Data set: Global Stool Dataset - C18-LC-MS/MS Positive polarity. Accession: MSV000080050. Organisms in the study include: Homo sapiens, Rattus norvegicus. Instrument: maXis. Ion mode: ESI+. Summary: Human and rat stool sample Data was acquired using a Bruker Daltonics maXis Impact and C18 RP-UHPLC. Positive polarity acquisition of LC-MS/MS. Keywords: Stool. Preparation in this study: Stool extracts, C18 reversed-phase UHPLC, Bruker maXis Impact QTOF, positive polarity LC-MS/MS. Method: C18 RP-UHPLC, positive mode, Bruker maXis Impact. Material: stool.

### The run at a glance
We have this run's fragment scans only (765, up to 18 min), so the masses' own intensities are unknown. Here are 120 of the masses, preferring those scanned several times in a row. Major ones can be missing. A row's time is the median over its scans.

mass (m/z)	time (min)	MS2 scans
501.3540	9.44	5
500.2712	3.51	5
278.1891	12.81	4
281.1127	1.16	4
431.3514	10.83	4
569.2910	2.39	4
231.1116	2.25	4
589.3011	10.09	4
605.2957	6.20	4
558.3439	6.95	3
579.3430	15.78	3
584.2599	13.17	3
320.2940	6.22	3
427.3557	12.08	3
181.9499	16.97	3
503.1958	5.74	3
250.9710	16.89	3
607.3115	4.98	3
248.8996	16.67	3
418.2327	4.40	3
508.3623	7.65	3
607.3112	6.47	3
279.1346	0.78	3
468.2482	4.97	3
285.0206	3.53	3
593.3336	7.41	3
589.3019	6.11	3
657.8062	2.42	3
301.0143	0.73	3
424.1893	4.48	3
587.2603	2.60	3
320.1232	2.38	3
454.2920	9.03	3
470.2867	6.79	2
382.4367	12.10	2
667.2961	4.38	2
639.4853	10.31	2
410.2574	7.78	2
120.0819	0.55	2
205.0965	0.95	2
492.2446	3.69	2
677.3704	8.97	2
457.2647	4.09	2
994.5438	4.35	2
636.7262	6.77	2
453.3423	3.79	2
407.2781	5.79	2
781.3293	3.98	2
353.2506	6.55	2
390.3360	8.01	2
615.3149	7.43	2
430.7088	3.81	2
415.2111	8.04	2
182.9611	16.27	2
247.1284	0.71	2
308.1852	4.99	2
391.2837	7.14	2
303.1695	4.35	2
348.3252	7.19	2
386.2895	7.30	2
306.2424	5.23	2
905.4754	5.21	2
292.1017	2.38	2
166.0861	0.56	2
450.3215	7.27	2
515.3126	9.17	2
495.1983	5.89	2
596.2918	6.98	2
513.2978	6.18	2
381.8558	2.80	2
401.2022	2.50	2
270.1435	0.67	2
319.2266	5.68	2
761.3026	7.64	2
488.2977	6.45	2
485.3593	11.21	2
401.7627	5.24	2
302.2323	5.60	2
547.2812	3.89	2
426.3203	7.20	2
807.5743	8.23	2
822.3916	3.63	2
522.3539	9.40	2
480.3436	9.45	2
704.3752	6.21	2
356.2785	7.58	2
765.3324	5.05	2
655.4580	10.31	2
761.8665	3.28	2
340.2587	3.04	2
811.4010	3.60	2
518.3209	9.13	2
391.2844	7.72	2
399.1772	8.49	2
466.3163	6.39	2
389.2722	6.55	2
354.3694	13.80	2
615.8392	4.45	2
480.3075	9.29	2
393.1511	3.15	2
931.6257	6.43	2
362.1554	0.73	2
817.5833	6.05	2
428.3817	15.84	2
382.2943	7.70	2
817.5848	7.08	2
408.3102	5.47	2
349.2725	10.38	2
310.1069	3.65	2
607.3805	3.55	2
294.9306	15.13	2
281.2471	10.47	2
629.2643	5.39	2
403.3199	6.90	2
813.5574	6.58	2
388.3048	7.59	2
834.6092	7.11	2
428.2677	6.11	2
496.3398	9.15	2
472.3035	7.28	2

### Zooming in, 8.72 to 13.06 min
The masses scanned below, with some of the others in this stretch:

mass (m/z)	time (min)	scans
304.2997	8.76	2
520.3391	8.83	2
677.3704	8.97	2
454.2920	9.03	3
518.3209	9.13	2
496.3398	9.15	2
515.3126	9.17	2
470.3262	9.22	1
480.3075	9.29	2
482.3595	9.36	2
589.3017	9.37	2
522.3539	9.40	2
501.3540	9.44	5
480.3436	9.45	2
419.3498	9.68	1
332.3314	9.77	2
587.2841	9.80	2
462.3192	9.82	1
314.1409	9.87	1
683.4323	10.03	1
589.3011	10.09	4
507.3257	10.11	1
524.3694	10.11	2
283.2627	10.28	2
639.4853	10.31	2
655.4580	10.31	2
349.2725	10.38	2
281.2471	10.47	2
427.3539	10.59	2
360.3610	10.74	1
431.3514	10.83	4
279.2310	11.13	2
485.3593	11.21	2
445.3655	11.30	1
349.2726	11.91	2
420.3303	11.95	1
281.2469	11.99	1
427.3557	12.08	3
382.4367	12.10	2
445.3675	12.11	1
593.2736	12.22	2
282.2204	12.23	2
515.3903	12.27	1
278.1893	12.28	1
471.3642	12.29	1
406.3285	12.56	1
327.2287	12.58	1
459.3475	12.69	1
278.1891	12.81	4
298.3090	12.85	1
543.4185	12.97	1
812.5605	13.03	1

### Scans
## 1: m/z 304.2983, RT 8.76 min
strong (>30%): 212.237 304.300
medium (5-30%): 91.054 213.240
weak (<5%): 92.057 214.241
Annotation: [M]+ of C21H38N: Benzododecinium, CCCCCCCCCCCC[N+](C)(C)Cc1ccccc1, or an isomer much like it. Likely class: Benzene and substituted derivatives.
Peak assignments: 91.054 = C7H7+; 212.237 = C14H30N+ (C7H8 lost); 304.300 = precursor

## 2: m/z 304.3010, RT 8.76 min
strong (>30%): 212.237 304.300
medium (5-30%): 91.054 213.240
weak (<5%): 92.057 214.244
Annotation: [M]+ of C21H38N: Benzododecinium, CCCCCCCCCCCC[N+](C)(C)Cc1ccccc1, or an isomer much like it. Likely class: Benzene and substituted derivatives.
Peak assignments: 91.054 = C7H7+; 212.237 = C14H30N+ (C7H8 lost); 304.300 = precursor

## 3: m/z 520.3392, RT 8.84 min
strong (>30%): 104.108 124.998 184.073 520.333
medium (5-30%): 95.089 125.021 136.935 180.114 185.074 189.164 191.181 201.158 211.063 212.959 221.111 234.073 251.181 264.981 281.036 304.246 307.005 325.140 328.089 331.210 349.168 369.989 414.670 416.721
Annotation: Level 3: LPC 18:2 | C26H50NO7P | [M+H]+. The chain is known only by its carbons and double bonds.
Peak assignments: 184.073 = C5H15NO4P+; 189.164 = C14H21+; 234.073 = C5H17NO7P+; 304.246 = C16H34NO4+; 325.140 = C13H26O7P+; 520.333 = precursor

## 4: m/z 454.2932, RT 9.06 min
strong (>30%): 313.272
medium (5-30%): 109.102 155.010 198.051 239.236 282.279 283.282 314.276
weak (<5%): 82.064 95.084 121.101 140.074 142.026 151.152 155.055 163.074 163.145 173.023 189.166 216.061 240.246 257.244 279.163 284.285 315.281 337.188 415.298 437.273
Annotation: Fragments are those of a lysophosphatidylethanolamine. Mass fits LPE 16:0, C21H44NO7P, as [M+H]+. The spectrum gives chain length, not branching or attachment site.
Peak assignments: 109.102 = C8H13+; 155.010 = C3H8O5P+; 198.051 = C5H13NO5P+; 239.236 = C16H31O+; 282.279 = C18H36NO+; 313.272 = C19H37O3+

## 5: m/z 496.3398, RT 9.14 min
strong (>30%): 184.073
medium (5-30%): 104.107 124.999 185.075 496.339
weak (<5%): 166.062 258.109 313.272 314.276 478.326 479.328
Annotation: Lipid: LPC 16:0 (C24H50NO7P, [M+H]+).
Peak assignments: 104.107 = C5H14NO+; 124.999 = C2H6O4P+; 184.073 = C5H15NO4P+; 313.272 = C19H37O3+; 496.339 = precursor

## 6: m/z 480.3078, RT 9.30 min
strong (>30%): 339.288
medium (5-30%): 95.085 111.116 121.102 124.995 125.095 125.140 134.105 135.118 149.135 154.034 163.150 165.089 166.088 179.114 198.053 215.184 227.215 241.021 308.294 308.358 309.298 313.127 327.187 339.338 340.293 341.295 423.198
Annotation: Fragments are those of a lysophosphatidylethanolamine. Mass fits LPE 18:1, C23H46NO7P, as [M+H]+. The chain is known only by its carbons and double bonds.
Peak assignments: 95.085 = C7H11+; 111.116 = C8H15+; 121.102 = C9H13+; 125.095 = C8H13O+; 308.294 = C20H38NO+; 339.288 = C21H39O3+

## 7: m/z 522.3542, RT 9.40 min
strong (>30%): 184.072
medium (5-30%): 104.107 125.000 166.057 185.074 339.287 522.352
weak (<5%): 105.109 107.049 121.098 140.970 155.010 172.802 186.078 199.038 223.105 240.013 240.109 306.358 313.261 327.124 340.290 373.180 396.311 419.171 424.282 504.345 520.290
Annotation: Fragments are those of a lysophosphatidylcholine. Mass fits LPC 18:1, C26H52NO7P, as [M+H]+.
Peak assignments: 104.107 = C5H14NO+; 125.000 = C2H6O4P+; 184.072 = C5H15NO4P+; 339.287 = C21H39O3+; 522.352 = precursor

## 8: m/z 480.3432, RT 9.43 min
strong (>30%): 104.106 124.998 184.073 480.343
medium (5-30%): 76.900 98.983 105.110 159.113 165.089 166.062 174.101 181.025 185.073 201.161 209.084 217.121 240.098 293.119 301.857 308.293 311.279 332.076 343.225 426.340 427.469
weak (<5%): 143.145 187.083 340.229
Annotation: Likely formula C24H50NO6P ([M+H]+, ion C24H51NO6P+).
Peak assignments: 98.983 = H4O4P+; 104.106 = C5H14NO+; 124.998 = C2H6O4P+; 166.062 = C5H13NO3P+; 181.025 = C5H10O5P+; 184.073 = C5H15NO4P+; 217.121 = C14H17O2+; 240.098 = C8H19NO5P+; 308.293 = C20H38NO+; 480.343 = precursor

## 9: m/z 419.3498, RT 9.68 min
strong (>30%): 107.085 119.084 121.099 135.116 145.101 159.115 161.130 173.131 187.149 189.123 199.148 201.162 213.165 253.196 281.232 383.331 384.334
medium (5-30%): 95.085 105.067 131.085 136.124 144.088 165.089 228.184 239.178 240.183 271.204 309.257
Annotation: Fragments with one fitting formula: 173.131 C13H17+, 145.101 C11H13+, 135.116 C10H15+, 131.085 C10H11+, 107.085 C8H11+, 95.085 C7H11+. Formula: undetermined. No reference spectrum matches.

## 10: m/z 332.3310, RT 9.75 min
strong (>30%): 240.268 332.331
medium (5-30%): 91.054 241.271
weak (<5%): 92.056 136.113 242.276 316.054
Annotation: [M]+ of C23H42N: Benzyl-dimethyl-tetradecylammonium, CCCCCCCCCCCCCC[N+](C)(C)Cc1ccccc1, or an isomer much like it. Likely class: Benzene and substituted derivatives.
Peak assignments: 91.054 = C7H7+; 240.268 = C16H34N+ (C7H8 lost); 332.331 = precursor

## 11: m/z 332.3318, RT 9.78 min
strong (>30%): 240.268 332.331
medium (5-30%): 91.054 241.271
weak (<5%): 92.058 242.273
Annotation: [M]+ of C23H42N: Benzyl-dimethyl-tetradecylammonium, CCCCCCCCCCCCCC[N+](C)(C)Cc1ccccc1, or an isomer much like it.
Peak assignments: 91.054 = C7H7+; 240.268 = C16H34N+ (C7H8 lost); 332.331 = precursor

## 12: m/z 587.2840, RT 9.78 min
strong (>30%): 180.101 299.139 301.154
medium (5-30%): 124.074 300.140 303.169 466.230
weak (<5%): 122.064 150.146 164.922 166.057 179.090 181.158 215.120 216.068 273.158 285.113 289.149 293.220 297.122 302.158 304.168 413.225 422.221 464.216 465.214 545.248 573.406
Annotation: Likely formula C33H38N4O6 ([M+H]+, ion C33H39N4O6+). Likely class: Tetrapyrroles and derivatives.
Peak assignments: 180.101 = C10H14NO2+; 299.139 = C17H19N2O3+; 301.154 = C17H21N2O3+; 303.169 = C17H23N2O3+; 464.216 = C26H30N3O5+; 466.230 = C26H32N3O5+

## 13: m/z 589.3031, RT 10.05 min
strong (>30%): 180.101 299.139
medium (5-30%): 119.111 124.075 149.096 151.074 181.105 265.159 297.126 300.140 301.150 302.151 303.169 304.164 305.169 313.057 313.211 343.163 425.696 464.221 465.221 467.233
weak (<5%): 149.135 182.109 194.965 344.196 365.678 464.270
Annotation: Likely formula C33H40N4O6 ([M+H]+, ion C33H41N4O6+). Likely class: Tetrapyrroles and derivatives.
Peak assignments: 124.075 = C7H10NO+; 149.096 = C10H13O+; 180.101 = C10H14NO2+; 297.126 = C22H17O+; 299.139 = C17H19N2O3+; 301.150 = C12H21N4O5+; 303.169 = C17H23N2O3+; 304.164 = C16H22N3O3+; 313.211 = C16H29N2O4+; 343.163 = C19H23N2O4+; 344.196 = C19H26N3O3+; 464.221 = C31H30NO3+

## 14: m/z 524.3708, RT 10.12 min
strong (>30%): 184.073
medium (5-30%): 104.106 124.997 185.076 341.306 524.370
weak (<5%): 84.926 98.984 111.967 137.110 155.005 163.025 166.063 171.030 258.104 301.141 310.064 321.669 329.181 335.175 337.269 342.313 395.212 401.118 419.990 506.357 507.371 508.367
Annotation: lysophosphatidylcholine; LPC 18:0; C26H54NO7P; [M+H]+.
Peak assignments: 104.106 = C5H14NO+; 184.073 = C5H15NO4P+; 341.306 = C24H39N+•; 342.313 = C24H40N+; 506.357 = C26H53NO6P+ (H2O lost); 524.370 = precursor

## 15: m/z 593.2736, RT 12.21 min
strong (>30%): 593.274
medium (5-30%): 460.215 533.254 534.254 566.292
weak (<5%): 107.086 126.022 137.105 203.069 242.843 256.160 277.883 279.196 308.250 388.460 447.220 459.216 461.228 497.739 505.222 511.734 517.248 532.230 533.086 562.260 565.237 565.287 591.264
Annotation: Tentative composition C35H37N4O5+. A better scan would help confirm this.

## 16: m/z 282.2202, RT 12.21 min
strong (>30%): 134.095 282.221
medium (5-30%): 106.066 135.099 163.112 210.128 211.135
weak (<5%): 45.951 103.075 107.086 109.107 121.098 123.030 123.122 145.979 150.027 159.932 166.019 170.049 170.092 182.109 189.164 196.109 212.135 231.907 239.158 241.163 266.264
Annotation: Likely formula C20H27N ([M+H]+, ion C20H28N+). A better scan would help confirm this.
Peak assignments: 134.095 = C9H12N+; 211.135 = C15H17N+•; 282.221 = precursor

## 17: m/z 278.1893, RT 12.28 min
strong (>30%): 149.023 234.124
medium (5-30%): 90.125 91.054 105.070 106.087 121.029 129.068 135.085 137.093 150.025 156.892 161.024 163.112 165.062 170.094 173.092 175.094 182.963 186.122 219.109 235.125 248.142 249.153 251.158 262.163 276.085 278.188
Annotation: Tentative composition C20H24N+. A better scan would help confirm this. Some main peaks are unassigned, so the spectrum may be mixed.

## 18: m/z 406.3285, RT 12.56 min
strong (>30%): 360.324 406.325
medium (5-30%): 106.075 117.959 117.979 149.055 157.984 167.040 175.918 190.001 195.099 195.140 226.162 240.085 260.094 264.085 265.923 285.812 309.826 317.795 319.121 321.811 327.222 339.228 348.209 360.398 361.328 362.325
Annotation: Composition C23H45NNaO3+; not identified further. This ion alone may not settle the call.

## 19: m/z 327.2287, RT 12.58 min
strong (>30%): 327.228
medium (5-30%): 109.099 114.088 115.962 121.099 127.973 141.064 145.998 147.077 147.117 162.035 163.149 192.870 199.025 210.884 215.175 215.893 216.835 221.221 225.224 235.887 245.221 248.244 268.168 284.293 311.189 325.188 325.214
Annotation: Tentative composition C20H32NaO2+. A better scan would help confirm this.

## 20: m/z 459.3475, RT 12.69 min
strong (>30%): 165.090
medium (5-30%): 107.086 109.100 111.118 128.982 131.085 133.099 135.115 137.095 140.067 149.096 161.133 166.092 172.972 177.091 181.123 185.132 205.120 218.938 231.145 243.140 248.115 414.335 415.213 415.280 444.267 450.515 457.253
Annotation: Composition C29H47O4+; not identified further. Likely class: Prenol lipids.
Peak assignments: 109.100 = C8H13+; 131.085 = C10H11+; 137.095 = C9H13O+; 149.096 = C10H13O+; 165.090 = C10H13O2+; 185.132 = C14H17+; 205.120 = C13H17O2+

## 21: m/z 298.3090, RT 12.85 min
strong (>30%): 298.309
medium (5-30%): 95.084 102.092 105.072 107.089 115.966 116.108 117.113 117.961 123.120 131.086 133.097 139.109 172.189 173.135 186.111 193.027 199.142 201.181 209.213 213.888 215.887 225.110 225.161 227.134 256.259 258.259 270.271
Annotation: Tentative composition C19H40NO+. A better scan would help confirm this.

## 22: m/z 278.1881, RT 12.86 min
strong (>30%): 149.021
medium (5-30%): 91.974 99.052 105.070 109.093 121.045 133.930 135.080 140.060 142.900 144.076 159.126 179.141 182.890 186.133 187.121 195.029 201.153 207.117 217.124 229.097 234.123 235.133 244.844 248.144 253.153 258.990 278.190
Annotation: Fragments with one fitting formula: 135.080 C9H11O+. Formula: undetermined. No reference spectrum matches.

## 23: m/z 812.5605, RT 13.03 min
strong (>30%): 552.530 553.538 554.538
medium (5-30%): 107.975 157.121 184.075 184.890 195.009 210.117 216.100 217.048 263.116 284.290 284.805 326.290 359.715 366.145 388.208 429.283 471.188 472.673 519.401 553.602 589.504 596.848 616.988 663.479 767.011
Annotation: Likely formula C41H82NO12P ([M+H]+, ion C41H83NO12P+). A better scan would help confirm this.
Peak assignments: 157.121 = C9H17O2+; 184.075 = C12H10NO+; 217.048 = C12H9O4+; 366.145 = C18H25NO5P+; 388.208 = C15H35NO8P+; 429.283 = C23H41O7+; 552.530 = C35H70NO3+; 663.479 = C39H67O8+

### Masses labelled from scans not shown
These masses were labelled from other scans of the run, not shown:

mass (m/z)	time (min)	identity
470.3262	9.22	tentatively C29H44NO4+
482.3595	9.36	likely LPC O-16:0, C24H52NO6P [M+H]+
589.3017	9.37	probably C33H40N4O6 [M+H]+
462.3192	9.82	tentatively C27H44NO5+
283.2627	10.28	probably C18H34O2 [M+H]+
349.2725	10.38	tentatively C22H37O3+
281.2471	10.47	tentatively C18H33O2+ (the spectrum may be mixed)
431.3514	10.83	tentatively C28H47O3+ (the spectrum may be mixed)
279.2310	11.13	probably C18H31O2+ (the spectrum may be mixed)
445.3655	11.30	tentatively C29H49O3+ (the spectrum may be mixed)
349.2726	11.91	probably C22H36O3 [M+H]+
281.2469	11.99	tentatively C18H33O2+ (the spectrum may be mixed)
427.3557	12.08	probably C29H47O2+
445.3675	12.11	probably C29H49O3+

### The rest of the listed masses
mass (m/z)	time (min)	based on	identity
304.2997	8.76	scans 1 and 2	Benzododecinium or an isomer, C21H38N [M]+, usually a lab contaminant
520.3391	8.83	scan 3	LPC 18:2, C26H50NO7P [M+H]+
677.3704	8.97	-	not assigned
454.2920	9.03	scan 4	LPE 16:0, C21H44NO7P [M+H]+
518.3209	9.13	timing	probably [M+Na]+ of the molecule that gives 496.3398 (LPC 16:0)
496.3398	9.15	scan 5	LPC 16:0, C24H50NO7P [M+H]+
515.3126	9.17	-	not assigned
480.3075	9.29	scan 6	LPE 18:1, C23H46NO7P [M+H]+
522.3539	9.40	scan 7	LPC 18:1, C26H52NO7P [M+H]+
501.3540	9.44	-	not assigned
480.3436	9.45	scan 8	probably C24H50NO6P [M+H]+
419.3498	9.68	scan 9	not assigned
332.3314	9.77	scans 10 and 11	Benzyl-dimethyl-tetradecylammonium or an isomer, C23H42N [M]+, usually a lab contaminant
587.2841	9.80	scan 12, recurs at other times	probably C33H38N4O6 [M+H]+ (perhaps background, or a peak's tail)
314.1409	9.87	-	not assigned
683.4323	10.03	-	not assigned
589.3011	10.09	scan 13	probably C33H40N4O6 [M+H]+
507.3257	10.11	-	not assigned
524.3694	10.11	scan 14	LPC 18:0, C26H54NO7P [M+H]+
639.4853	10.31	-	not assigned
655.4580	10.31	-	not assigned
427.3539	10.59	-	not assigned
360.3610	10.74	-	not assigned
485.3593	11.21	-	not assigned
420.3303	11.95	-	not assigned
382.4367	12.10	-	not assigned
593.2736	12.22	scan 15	tentatively C35H37N4O5+
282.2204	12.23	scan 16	probably C20H27N [M+H]+
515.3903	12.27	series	likely a PEG-type polymer or detergent, one of a series 44.026 Da apart in neutral mass
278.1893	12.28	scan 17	tentatively C20H24N+ (the spectrum may be mixed)
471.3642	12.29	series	likely a PEG-type polymer or detergent, one of a series 44.026 Da apart in neutral mass
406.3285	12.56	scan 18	probably C23H45NNaO3+
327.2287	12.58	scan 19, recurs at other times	tentatively C20H32NaO2+ (perhaps background, or a peak's tail)
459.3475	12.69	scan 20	C29H47O4+
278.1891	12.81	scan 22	not assigned
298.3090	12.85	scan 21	tentatively C19H40NO+
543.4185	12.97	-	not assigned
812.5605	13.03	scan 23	probably C41H82NO12P [M+H]+

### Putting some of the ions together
- At 9.15 min, 2 masses probably come from one molecule, LPC 16:0 (C24H50NO7P): 496.3398 [M+H]+ and 518.3209 [M+Na]+.